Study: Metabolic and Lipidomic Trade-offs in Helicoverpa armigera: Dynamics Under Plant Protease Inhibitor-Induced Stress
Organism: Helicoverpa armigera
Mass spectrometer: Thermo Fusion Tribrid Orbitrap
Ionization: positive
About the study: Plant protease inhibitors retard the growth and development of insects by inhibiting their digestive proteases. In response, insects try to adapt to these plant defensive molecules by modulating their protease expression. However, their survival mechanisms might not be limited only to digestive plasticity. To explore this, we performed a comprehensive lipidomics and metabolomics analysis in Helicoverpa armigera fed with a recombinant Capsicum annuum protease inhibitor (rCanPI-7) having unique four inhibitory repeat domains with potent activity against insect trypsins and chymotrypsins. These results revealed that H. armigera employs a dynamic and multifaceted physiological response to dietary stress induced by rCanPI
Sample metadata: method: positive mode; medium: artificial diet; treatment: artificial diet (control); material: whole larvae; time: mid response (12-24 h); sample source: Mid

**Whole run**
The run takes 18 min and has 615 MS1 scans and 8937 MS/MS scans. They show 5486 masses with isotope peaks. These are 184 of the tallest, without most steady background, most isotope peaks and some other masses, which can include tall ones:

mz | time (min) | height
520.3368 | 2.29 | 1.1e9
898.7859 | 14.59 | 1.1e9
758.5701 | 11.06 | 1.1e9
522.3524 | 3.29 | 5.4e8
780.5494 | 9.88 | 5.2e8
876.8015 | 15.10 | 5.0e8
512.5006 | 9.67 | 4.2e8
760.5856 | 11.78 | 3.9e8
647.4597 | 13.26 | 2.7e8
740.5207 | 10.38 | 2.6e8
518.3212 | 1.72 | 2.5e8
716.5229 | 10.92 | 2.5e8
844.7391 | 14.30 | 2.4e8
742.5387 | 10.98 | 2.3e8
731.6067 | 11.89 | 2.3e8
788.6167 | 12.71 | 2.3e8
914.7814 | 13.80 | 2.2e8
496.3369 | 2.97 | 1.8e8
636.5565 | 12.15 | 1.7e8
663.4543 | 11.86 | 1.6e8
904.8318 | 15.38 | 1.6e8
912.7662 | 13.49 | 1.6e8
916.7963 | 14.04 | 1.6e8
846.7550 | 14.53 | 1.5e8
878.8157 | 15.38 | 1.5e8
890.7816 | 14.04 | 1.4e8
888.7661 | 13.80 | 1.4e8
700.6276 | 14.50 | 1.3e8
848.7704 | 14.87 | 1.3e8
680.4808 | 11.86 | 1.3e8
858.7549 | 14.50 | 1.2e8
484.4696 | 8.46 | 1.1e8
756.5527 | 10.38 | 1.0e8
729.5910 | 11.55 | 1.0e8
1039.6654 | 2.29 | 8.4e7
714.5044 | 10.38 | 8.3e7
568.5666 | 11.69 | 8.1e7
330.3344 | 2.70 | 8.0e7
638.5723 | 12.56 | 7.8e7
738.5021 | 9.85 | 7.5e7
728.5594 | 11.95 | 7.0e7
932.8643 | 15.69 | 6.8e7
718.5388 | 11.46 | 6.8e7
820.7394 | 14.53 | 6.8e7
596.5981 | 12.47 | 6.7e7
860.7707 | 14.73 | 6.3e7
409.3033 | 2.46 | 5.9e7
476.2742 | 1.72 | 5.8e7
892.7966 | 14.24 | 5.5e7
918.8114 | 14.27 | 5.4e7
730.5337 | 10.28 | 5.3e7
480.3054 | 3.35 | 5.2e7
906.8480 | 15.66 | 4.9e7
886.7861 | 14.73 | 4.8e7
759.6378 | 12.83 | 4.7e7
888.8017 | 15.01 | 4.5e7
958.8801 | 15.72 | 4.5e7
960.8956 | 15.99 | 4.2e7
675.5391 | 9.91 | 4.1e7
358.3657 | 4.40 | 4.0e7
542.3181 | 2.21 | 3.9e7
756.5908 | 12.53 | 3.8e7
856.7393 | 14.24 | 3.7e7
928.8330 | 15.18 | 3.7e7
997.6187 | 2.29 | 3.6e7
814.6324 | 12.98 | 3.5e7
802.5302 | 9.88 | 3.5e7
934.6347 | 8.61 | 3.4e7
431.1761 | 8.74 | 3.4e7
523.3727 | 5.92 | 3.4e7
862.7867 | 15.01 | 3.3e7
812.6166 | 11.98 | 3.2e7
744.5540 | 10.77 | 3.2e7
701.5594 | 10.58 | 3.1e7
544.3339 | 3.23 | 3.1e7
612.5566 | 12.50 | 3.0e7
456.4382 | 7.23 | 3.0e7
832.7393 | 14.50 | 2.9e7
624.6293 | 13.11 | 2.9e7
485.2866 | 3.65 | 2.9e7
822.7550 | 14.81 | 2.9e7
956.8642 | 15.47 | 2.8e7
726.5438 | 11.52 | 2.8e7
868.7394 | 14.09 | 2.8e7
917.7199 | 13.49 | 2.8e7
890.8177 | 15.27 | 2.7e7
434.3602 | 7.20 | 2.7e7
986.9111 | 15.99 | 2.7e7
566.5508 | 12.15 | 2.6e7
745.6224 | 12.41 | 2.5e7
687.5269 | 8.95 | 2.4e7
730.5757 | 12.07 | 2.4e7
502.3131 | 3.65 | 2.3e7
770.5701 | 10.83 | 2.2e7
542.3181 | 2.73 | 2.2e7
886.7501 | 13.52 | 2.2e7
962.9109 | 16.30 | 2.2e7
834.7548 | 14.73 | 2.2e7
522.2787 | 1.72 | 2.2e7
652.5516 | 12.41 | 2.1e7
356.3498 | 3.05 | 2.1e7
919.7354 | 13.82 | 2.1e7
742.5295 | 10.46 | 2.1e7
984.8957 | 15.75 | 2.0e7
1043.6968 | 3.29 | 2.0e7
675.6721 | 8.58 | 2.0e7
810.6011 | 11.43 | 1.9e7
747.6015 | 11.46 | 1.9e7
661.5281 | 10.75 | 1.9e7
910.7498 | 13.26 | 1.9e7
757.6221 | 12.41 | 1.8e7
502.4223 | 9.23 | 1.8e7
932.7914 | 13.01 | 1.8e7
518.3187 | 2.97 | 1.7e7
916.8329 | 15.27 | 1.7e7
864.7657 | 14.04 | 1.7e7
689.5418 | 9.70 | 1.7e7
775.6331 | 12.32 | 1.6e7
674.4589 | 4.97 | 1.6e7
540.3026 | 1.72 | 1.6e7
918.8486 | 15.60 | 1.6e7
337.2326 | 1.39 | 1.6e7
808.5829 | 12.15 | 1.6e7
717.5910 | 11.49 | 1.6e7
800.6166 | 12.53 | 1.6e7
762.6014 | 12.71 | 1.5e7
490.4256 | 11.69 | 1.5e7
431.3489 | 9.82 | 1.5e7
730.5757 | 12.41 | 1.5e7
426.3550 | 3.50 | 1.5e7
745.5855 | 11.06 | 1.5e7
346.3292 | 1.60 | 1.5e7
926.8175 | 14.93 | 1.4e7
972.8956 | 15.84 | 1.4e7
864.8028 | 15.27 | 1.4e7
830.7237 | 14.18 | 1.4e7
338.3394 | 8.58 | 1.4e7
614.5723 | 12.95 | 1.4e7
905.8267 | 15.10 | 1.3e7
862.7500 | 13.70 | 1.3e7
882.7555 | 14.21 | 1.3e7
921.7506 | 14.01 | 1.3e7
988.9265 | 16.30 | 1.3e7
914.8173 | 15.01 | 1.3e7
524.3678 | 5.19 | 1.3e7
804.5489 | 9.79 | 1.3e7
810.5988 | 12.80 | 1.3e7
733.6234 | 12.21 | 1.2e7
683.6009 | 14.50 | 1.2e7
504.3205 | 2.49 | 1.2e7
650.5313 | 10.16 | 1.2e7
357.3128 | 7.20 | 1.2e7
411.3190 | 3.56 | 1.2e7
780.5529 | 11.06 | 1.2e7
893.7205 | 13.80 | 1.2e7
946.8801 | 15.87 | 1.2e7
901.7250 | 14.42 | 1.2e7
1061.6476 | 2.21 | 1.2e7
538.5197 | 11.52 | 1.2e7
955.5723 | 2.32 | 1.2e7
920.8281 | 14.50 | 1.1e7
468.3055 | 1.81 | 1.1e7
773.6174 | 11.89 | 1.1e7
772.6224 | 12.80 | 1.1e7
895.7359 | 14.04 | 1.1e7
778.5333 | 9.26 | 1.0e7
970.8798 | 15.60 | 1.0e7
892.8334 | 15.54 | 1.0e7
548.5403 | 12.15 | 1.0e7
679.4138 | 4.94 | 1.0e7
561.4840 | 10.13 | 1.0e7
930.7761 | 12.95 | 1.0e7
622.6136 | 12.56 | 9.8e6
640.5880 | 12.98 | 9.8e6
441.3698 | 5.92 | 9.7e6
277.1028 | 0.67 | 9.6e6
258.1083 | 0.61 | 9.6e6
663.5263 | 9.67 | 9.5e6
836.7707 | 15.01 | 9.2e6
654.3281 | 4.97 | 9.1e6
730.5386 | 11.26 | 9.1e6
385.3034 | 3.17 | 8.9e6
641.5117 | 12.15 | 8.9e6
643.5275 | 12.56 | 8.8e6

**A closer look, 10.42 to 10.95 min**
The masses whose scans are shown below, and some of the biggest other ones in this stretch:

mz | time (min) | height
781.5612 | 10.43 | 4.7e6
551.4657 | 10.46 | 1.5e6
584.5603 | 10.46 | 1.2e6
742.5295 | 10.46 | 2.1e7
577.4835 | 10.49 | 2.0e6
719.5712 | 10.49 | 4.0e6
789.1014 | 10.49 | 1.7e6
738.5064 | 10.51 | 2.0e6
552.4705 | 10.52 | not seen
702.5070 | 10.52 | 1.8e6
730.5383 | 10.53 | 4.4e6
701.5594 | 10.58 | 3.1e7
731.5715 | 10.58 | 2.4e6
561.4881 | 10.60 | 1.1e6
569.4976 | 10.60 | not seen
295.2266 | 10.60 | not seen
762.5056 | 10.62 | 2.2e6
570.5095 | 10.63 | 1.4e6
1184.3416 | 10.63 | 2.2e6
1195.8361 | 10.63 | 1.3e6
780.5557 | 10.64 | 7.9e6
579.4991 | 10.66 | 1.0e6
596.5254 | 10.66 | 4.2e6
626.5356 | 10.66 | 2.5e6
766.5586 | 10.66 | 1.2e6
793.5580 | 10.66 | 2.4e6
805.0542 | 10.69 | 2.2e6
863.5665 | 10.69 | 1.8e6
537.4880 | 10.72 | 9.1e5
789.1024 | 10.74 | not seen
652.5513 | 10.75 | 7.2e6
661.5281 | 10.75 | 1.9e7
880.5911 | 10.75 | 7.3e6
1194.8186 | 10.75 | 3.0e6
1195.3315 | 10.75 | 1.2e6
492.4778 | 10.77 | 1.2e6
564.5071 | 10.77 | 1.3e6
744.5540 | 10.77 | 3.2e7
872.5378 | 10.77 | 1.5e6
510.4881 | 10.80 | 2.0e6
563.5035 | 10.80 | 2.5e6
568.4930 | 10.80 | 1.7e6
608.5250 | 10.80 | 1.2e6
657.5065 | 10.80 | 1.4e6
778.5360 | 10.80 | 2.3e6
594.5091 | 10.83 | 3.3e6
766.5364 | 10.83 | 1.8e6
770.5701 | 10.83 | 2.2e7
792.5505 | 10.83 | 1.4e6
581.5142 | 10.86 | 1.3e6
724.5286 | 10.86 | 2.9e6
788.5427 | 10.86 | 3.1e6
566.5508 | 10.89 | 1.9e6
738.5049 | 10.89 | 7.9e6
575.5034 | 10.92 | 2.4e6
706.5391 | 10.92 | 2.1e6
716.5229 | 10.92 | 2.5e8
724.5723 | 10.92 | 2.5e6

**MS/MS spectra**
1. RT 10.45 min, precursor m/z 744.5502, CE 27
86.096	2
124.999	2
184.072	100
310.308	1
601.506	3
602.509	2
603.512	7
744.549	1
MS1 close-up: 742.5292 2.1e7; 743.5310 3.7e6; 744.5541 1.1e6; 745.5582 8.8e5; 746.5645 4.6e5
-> The ion is C41H79NO8P+. Confidence 1.00.
Peak formulas, by exact mass:
184.072 = C5H15NO4P+
744.549 = C41H79NO8P+ precursor

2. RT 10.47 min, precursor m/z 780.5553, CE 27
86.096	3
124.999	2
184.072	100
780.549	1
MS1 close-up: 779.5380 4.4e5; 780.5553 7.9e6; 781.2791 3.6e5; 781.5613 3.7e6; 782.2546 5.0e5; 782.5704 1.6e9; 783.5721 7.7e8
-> Ion C44H79NO8P+, likely [M+H]+ of C44H78NO8P; structure open. Confidence 1.00.
Peak formulas, by exact mass:
184.072 = C5H15NO4P+
780.549 = C44H79NO8P+ precursor

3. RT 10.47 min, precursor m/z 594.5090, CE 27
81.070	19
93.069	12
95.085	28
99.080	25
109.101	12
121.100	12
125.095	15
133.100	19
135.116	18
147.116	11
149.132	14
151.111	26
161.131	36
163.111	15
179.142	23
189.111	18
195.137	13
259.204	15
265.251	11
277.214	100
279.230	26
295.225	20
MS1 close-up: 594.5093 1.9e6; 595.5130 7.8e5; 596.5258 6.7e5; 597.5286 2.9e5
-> Ion C36H68NO5+, likely [M+NH4]+ of C36H64O5; structure open. Confidence 0.91.
Peak formulas, by exact mass:
81.070 = C6H9+
93.069 = C7H9+
95.085 = C7H11+
99.080 = C6H11O+
109.101 = C8H13+
121.100 = C9H13+
125.095 = C8H13O+
133.100 = C10H13+
135.116 = C10H15+
147.116 = C11H15+
149.132 = C11H17+
151.111 = C10H15O+
161.131 = C12H17+
163.111 = C11H15O+
179.142 = C12H19O+
189.111 = C9H17O4+
195.137 = C12H19O2+
259.204 = C18H27O+
265.251 = C18H33O+
277.214 = C18H29O2+
279.230 = C18H31O2+
295.225 = C18H31O3+

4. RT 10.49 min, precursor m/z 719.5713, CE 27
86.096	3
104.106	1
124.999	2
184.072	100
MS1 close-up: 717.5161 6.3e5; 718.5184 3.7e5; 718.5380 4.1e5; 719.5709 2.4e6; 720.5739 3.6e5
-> Ion C39H80N2O7P+, likely [M+H]+ of C39H79N2O7P; structure open. Confidence 0.85.
Peak formulas, by exact mass:
184.072 = C5H15NO4P+

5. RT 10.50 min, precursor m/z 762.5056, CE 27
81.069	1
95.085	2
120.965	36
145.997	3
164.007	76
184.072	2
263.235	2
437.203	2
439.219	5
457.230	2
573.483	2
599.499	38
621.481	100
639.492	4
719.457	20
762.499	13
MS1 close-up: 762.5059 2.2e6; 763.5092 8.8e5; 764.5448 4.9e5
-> Ion C41H74NNaO8P+, likely [M+Na]+ of C41H74NO8P; structure open. Confidence 0.94. Likely class: Glycerophospholipids.
Peak formulas, by exact mass:
164.007 = C2H8NNaO4P+
621.481 = C39H66NaO4+
719.457 = C39H69NaO8P+ loss of C2H5N
762.499 = C41H74NNaO8P+ precursor

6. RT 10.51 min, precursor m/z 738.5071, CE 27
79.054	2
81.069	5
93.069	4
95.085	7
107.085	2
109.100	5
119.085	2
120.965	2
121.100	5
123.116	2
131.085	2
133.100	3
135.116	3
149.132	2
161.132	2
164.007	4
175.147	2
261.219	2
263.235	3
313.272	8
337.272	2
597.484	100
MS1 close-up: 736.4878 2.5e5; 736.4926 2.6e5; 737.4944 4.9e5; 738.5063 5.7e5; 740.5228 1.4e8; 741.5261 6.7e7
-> Level 3: PE 36:5 | C41H72NO8P | [M+H]+.
Peak formulas, by exact mass:
81.069 = C6H9+
93.069 = C7H9+
95.085 = C7H11+
109.100 = C8H13+
121.100 = C9H13+
313.272 = C19H37O3+
597.484 = C39H65O4+

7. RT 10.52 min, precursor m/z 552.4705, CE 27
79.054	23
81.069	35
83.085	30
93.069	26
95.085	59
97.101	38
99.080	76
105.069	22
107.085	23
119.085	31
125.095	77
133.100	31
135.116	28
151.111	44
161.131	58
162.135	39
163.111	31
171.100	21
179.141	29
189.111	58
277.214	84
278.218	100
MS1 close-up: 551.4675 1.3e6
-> Ion formula probably C34H63O5+. What was isolated is the M+1 isotope of that ion. Confidence 0.67.

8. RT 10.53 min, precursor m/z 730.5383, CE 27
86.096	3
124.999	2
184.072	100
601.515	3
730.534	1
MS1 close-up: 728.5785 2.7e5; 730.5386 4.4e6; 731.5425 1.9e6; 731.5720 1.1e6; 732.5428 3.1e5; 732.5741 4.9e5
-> The ion is C40H77NO8P+. Confidence 1.00. Likely class: Glycerophospholipids.
Peak formulas, by exact mass:
184.072 = C5H15NO4P+
730.534 = C40H77NO8P+ precursor

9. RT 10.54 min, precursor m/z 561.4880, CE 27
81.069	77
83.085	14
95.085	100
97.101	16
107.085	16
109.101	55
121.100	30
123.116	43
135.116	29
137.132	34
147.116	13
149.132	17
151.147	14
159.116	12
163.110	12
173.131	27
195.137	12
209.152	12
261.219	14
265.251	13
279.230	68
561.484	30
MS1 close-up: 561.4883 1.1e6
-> The ion is C36H65O4+. Confidence 1.00. Likely class: Fatty Acyls.
Peak formulas, by exact mass:
81.069 = C6H9+
83.085 = C6H11+
95.085 = C7H11+
97.101 = C7H13+
107.085 = C8H11+
109.101 = C8H13+
121.100 = C9H13+
123.116 = C9H15+
135.116 = C10H15+
137.132 = C10H17+
147.116 = C11H15+
149.132 = C11H17+
151.147 = C11H19+
159.116 = C12H15+
163.110 = C11H15O+
173.131 = C13H17+
195.137 = C12H19O2+
209.152 = C13H21O2+
261.219 = C18H29O+
265.251 = C18H33O+
279.230 = C18H31O2+
561.484 = C36H65O4+ precursor

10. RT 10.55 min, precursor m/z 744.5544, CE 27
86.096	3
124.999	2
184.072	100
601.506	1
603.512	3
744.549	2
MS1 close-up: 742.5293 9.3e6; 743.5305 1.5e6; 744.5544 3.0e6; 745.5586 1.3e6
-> The ion is C41H79NO8P+. Confidence 1.00. Likely class: Glycerophospholipids.
Peak formulas, by exact mass:
184.072 = C5H15NO4P+
744.549 = C41H79NO8P+ precursor

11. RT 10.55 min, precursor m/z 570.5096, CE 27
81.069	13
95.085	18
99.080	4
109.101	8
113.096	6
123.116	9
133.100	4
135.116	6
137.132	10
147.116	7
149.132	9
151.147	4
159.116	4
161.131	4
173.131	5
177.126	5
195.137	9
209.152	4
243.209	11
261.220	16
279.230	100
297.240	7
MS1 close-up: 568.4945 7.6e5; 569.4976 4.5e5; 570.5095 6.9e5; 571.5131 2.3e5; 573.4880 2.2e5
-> Ion C34H68NO5+, likely [M+NH4]+ of C34H64O5; structure open. Confidence 0.96. Likely class: Fatty Acyls.
Peak formulas, by exact mass:
81.069 = C6H9+
95.085 = C7H11+
99.080 = C6H11O+
109.101 = C8H13+
113.096 = C7H13O+
123.116 = C9H15+
133.100 = C10H13+
135.116 = C10H15+
137.132 = C10H17+
147.116 = C11H15+
149.132 = C11H17+
151.147 = C11H19+
159.116 = C12H15+
161.131 = C12H17+
173.131 = C13H17+
177.126 = C12H17O+
195.137 = C12H19O2+
209.152 = C13H21O2+
243.209 = C18H27+
261.220 = C18H29O+
279.230 = C18H31O2+
297.240 = C18H33O3+

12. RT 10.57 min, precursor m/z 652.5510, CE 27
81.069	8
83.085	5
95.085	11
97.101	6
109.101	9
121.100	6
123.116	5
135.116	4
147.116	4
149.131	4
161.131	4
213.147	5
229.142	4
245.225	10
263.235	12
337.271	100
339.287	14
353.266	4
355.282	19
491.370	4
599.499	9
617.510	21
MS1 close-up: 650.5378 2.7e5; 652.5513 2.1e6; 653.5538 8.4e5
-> Ion C39H74NO6+, likely [M+NH4]+ of C39H70O6; structure open. Confidence 0.99. Likely class: Glycerolipids.
Peak formulas, by exact mass:
81.069 = C6H9+
83.085 = C6H11+
95.085 = C7H11+
97.101 = C7H13+
109.101 = C8H13+
121.100 = C9H13+
123.116 = C9H15+
135.116 = C10H15+
147.116 = C11H15+
161.131 = C12H17+
213.147 = C12H21O3+
229.142 = C12H21O4+
245.225 = C18H29+
263.235 = C18H31O+
337.271 = C21H37O3+
339.287 = C21H39O3+
353.266 = C21H37O4+
355.282 = C21H39O4+
599.499 = C39H67O4+ loss of 2 H2O + NH3
617.510 = C39H69O5+ loss of H2O + NH3

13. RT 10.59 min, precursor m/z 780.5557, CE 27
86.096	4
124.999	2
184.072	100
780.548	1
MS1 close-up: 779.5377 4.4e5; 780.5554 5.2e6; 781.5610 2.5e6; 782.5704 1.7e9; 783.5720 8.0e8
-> Ion C44H79NO8P+, likely [M+H]+ of C44H78NO8P; structure open. Confidence 1.00.
Peak formulas, by exact mass:
184.072 = C5H15NO4P+
780.548 = C44H79NO8P+ precursor

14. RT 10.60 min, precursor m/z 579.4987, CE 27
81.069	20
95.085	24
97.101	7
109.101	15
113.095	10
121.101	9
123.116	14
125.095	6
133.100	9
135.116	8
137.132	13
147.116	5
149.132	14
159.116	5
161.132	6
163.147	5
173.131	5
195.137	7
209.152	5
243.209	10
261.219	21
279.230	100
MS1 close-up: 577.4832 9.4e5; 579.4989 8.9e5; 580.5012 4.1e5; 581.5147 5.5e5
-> The ion is C36H67O5+. Confidence 0.94. Likely class: Fatty Acyls.
Peak formulas, by exact mass:
81.069 = C6H9+
95.085 = C7H11+
97.101 = C7H13+
109.101 = C8H13+
113.095 = C7H13O+
121.101 = C9H13+
123.116 = C9H15+
125.095 = C8H13O+
133.100 = C10H13+
135.116 = C10H15+
137.132 = C10H17+
147.116 = C11H15+
149.132 = C11H17+
159.116 = C12H15+
161.132 = C12H17+
163.147 = C12H19+
173.131 = C13H17+
195.137 = C12H19O2+
209.152 = C13H21O2+
243.209 = C18H27+
261.219 = C18H29O+
279.230 = C18H31O2+

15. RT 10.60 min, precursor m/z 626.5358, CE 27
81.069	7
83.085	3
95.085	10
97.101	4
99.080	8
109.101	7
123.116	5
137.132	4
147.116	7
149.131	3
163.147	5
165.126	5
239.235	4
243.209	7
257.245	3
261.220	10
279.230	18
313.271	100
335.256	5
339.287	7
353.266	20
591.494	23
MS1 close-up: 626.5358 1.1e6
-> Ion formula probably C37H72NO6+.
Peak formulas, by exact mass:
81.069 = C6H9+
95.085 = C7H11+
99.080 = C6H11O+
109.101 = C8H13+
123.116 = C9H15+
147.116 = C11H15+
163.147 = C12H19+
165.126 = C11H17O+
243.209 = C18H27+
261.220 = C18H29O+
279.230 = C18H31O2+
313.271 = C19H37O3+
335.256 = C21H35O3+
339.287 = C21H39O3+
353.266 = C21H37O4+
591.494 = C37H67O5+ loss of H2O + NH3

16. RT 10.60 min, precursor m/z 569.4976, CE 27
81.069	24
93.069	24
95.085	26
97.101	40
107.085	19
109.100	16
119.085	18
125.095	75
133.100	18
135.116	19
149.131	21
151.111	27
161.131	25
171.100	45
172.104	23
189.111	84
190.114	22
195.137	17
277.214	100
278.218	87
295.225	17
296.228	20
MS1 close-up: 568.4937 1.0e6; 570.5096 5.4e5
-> Small ions: 161.131 C12H17+, 149.131 C11H17+, 135.116 C10H15+, 133.100 C10H13+, 119.085 C9H11+, 109.100 C8H13+, 107.085 C8H11+, 97.101 C7H13+, 95.085 C7H11+, 93.069 C7H9+, 81.069 C6H9+.

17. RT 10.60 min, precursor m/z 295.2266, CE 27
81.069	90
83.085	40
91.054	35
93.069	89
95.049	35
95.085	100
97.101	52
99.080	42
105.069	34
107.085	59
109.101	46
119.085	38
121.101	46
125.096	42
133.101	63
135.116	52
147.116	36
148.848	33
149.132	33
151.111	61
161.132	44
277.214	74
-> The ion is C18H31O3+. Confidence 1.00.
Peak formulas, by exact mass:
81.069 = C6H9+
83.085 = C6H11+
91.054 = C7H7+
93.069 = C7H9+
95.049 = C6H7O+
95.085 = C7H11+
97.101 = C7H13+
99.080 = C6H11O+
105.069 = C8H9+
107.085 = C8H11+
109.101 = C8H13+
119.085 = C9H11+
121.101 = C9H13+
125.096 = C8H13O+
133.101 = C10H13+
135.116 = C10H15+
147.116 = C11H15+
149.132 = C11H17+
151.111 = C10H15O+
161.132 = C12H17+
277.214 = C18H29O2+ loss of H2O

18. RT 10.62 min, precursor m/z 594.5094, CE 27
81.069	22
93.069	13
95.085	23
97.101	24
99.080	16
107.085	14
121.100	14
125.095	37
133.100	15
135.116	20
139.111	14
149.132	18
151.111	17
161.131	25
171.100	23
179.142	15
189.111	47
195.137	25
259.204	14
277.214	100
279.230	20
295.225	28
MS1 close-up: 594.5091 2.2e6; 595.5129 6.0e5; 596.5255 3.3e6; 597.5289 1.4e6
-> Ion C36H68NO5+, likely [M+NH4]+ of C36H64O5; structure open. Confidence 0.91.
Peak formulas, by exact mass:
81.069 = C6H9+
93.069 = C7H9+
95.085 = C7H11+
97.101 = C7H13+
99.080 = C6H11O+
107.085 = C8H11+
121.100 = C9H13+
125.095 = C8H13O+
133.100 = C10H13+
135.116 = C10H15+
139.111 = C9H15O+
149.132 = C11H17+
151.111 = C10H15O+
161.131 = C12H17+
171.100 = C9H15O3+
179.142 = C12H19O+
189.111 = C9H17O4+
195.137 = C12H19O2+
259.204 = C18H27O+
277.214 = C18H29O2+
279.230 = C18H31O2+
295.225 = C18H31O3+

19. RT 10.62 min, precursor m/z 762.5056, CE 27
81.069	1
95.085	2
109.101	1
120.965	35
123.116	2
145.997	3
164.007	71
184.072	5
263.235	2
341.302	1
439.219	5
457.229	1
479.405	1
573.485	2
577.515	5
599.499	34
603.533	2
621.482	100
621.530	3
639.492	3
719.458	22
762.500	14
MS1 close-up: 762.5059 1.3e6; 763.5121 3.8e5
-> The ion is C41H74NNaO8P+. Confidence 0.94. Likely class: Glycerophospholipids.
Peak formulas, by exact mass:
164.007 = C2H8NNaO4P+
621.482 = C39H66NaO4+
719.458 = C39H69NaO8P+ loss of C2H5N
762.500 = C41H74NNaO8P+ precursor

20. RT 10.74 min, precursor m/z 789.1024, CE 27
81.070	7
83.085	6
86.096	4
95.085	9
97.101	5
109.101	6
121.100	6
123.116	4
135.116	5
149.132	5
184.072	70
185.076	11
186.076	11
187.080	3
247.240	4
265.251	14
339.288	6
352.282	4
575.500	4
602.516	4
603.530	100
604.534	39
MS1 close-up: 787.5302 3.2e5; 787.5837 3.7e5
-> Small ions: 121.100 C9H13+, 109.101 C8H13+, 95.085 C7H11+, 83.085 C6H11+, 81.070 C6H9+.

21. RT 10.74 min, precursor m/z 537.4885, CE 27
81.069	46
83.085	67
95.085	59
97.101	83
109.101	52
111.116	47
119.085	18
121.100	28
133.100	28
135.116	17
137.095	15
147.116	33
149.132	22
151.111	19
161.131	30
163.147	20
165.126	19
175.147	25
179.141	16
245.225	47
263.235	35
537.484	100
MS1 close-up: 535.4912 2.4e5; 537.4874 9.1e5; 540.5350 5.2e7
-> Ion formula probably C34H65O4+. Confidence 0.70. Likely class: Fatty Acyls.
Peak formulas, by exact mass:
81.069 = C6H9+
83.085 = C6H11+
95.085 = C7H11+
97.101 = C7H13+
109.101 = C8H13+
111.116 = C8H15+
119.085 = C9H11+
121.100 = C9H13+
133.100 = C10H13+
135.116 = C10H15+
137.095 = C9H13O+
147.116 = C11H15+
149.132 = C11H17+
151.111 = C10H15O+
161.131 = C12H17+
163.147 = C12H19+
165.126 = C11H17O+
175.147 = C13H19+
179.141 = C12H19O+
245.225 = C18H29+
263.235 = C18H31O+
537.484 = C34H65O4+ precursor

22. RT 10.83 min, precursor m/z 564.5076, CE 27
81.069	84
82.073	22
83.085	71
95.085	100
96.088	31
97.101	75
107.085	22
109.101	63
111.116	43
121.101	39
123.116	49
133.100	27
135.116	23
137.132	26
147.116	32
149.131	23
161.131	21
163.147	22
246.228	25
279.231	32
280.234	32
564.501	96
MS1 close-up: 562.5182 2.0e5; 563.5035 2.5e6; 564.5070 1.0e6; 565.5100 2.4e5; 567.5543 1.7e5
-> The ion is C36H67O4+. Confidence 0.97. Likely class: Fatty Acyls. What was isolated is the M+1 isotope of that ion.

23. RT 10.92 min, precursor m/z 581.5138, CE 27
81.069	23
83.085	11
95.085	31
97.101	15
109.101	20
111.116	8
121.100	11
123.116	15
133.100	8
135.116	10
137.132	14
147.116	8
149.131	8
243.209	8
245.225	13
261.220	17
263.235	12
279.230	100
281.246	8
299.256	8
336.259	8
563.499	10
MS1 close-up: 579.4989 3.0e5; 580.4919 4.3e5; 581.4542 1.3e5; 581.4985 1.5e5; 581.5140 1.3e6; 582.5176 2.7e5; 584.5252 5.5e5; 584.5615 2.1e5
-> Ion formula probably C36H69O5+. Another ion of the same compound would help confirm this. Confidence 0.88.
Peak formulas, by exact mass:
81.069 = C6H9+
83.085 = C6H11+
95.085 = C7H11+
97.101 = C7H13+
109.101 = C8H13+
111.116 = C8H15+
121.100 = C9H13+
123.116 = C9H15+
133.100 = C10H13+
135.116 = C10H15+
137.132 = C10H17+
147.116 = C11H15+
149.131 = C11H17+
243.209 = C18H27+
245.225 = C18H29+
261.220 = C18H29O+
263.235 = C18H31O+
279.230 = C18H31O2+
281.246 = C18H33O2+
299.256 = C18H35O3+
563.499 = C36H67O4+ loss of H2O

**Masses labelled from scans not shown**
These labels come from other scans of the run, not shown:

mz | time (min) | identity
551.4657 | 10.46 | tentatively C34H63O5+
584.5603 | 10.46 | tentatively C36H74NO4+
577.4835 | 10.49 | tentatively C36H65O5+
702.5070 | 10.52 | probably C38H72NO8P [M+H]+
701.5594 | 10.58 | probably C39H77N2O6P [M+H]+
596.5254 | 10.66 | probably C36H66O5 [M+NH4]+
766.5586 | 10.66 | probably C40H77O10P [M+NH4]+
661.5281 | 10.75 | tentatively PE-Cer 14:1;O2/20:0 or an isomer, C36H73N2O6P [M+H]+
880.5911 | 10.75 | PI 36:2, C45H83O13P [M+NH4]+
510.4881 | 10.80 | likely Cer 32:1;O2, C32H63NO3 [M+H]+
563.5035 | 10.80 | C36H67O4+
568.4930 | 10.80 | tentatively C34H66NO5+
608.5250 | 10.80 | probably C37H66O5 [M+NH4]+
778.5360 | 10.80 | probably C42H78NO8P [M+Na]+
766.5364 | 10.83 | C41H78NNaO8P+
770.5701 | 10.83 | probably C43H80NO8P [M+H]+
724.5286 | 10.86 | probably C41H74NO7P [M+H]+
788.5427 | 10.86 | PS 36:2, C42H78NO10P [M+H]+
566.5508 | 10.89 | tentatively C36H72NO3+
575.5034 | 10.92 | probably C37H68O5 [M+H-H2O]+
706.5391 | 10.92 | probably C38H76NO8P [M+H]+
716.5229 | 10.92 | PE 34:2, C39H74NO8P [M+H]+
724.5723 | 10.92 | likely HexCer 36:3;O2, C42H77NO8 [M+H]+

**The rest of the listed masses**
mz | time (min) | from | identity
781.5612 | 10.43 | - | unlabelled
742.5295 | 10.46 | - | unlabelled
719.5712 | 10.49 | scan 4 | probably C39H79N2O7P [M+H]+
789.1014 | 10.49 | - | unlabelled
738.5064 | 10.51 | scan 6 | PE 36:5, C41H72NO8P [M+H]+
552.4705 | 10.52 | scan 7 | perhaps an isotope peak of C34H63O5+ (not in the survey scan, so doubtful)
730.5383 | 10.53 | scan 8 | C40H77NO8P+
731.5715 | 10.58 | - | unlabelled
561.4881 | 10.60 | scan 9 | C36H65O4+
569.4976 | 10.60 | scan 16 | unlabelled
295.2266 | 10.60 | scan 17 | C18H31O3+ (not in the survey scan, so doubtful)
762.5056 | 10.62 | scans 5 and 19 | probably C41H74NO8P [M+Na]+
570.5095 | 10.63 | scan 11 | probably C34H64O5 [M+NH4]+
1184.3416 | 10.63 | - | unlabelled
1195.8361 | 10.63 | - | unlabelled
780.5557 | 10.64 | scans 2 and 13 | probably C44H78NO8P [M+H]+
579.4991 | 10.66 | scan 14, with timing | probably [M+H]+ of the molecule that gives 596.5254 (C36H66O5)
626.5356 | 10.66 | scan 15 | tentatively C37H72NO6+
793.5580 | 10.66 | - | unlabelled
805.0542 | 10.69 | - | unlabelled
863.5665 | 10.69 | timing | probably [M+H]+ of the molecule that gives 880.5911 (PI 36:2)
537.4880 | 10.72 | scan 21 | tentatively C34H65O4+
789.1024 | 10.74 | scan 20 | unlabelled
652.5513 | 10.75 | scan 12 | probably C39H70O6 [M+NH4]+
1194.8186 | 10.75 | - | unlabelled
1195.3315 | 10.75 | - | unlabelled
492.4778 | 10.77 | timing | probably [M+H-H2O]+ of the molecule that gives 510.4881 (likely Cer 32:1;O2)
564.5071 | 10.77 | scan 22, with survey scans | probably an isotope peak of 563.5035
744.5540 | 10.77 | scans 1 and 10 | C41H79NO8P+
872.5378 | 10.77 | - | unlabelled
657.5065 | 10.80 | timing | probably [M+Na]+ of the molecule that gives 652.5513 (C39H70O6)
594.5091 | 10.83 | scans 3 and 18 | probably C36H64O5 [M+NH4]+
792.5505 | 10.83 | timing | probably [M+Na]+ of the molecule that gives 770.5701 (C43H80NO8P)
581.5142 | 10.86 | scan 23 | tentatively C36H69O5+
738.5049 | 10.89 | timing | probably [M+Na]+ of the molecule that gives 716.5229 (PE 34:2)

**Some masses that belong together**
- At 10.66 min, 2 masses probably come from one molecule, C36H66O5: 596.5254 [M+NH4]+ and 579.4991 [M+H]+.
- At 10.75 min, 2 masses probably come from one molecule, PI 36:2 (C45H83O13P): 880.5911 [M+NH4]+ and 863.5665 [M+H]+.
- At 10.75 min, 2 masses probably come from one molecule, C39H70O6: 652.5513 [M+NH4]+ and 657.5065 [M+Na]+.
- At 10.80 min, 2 masses probably come from one molecule, likely Cer 32:1;O2 (C32H63NO3): 510.4881 [M+H]+ and 492.4778 [M+H-H2O]+.
- At 10.83 min, 2 masses probably come from one molecule, C43H80NO8P: 770.5701 [M+H]+ and 792.5505 [M+Na]+.
- At 10.92 min, 2 masses probably come from one molecule, PE 34:2 (C39H74NO8P): 716.5229 [M+H]+ and 738.5049 [M+Na]+.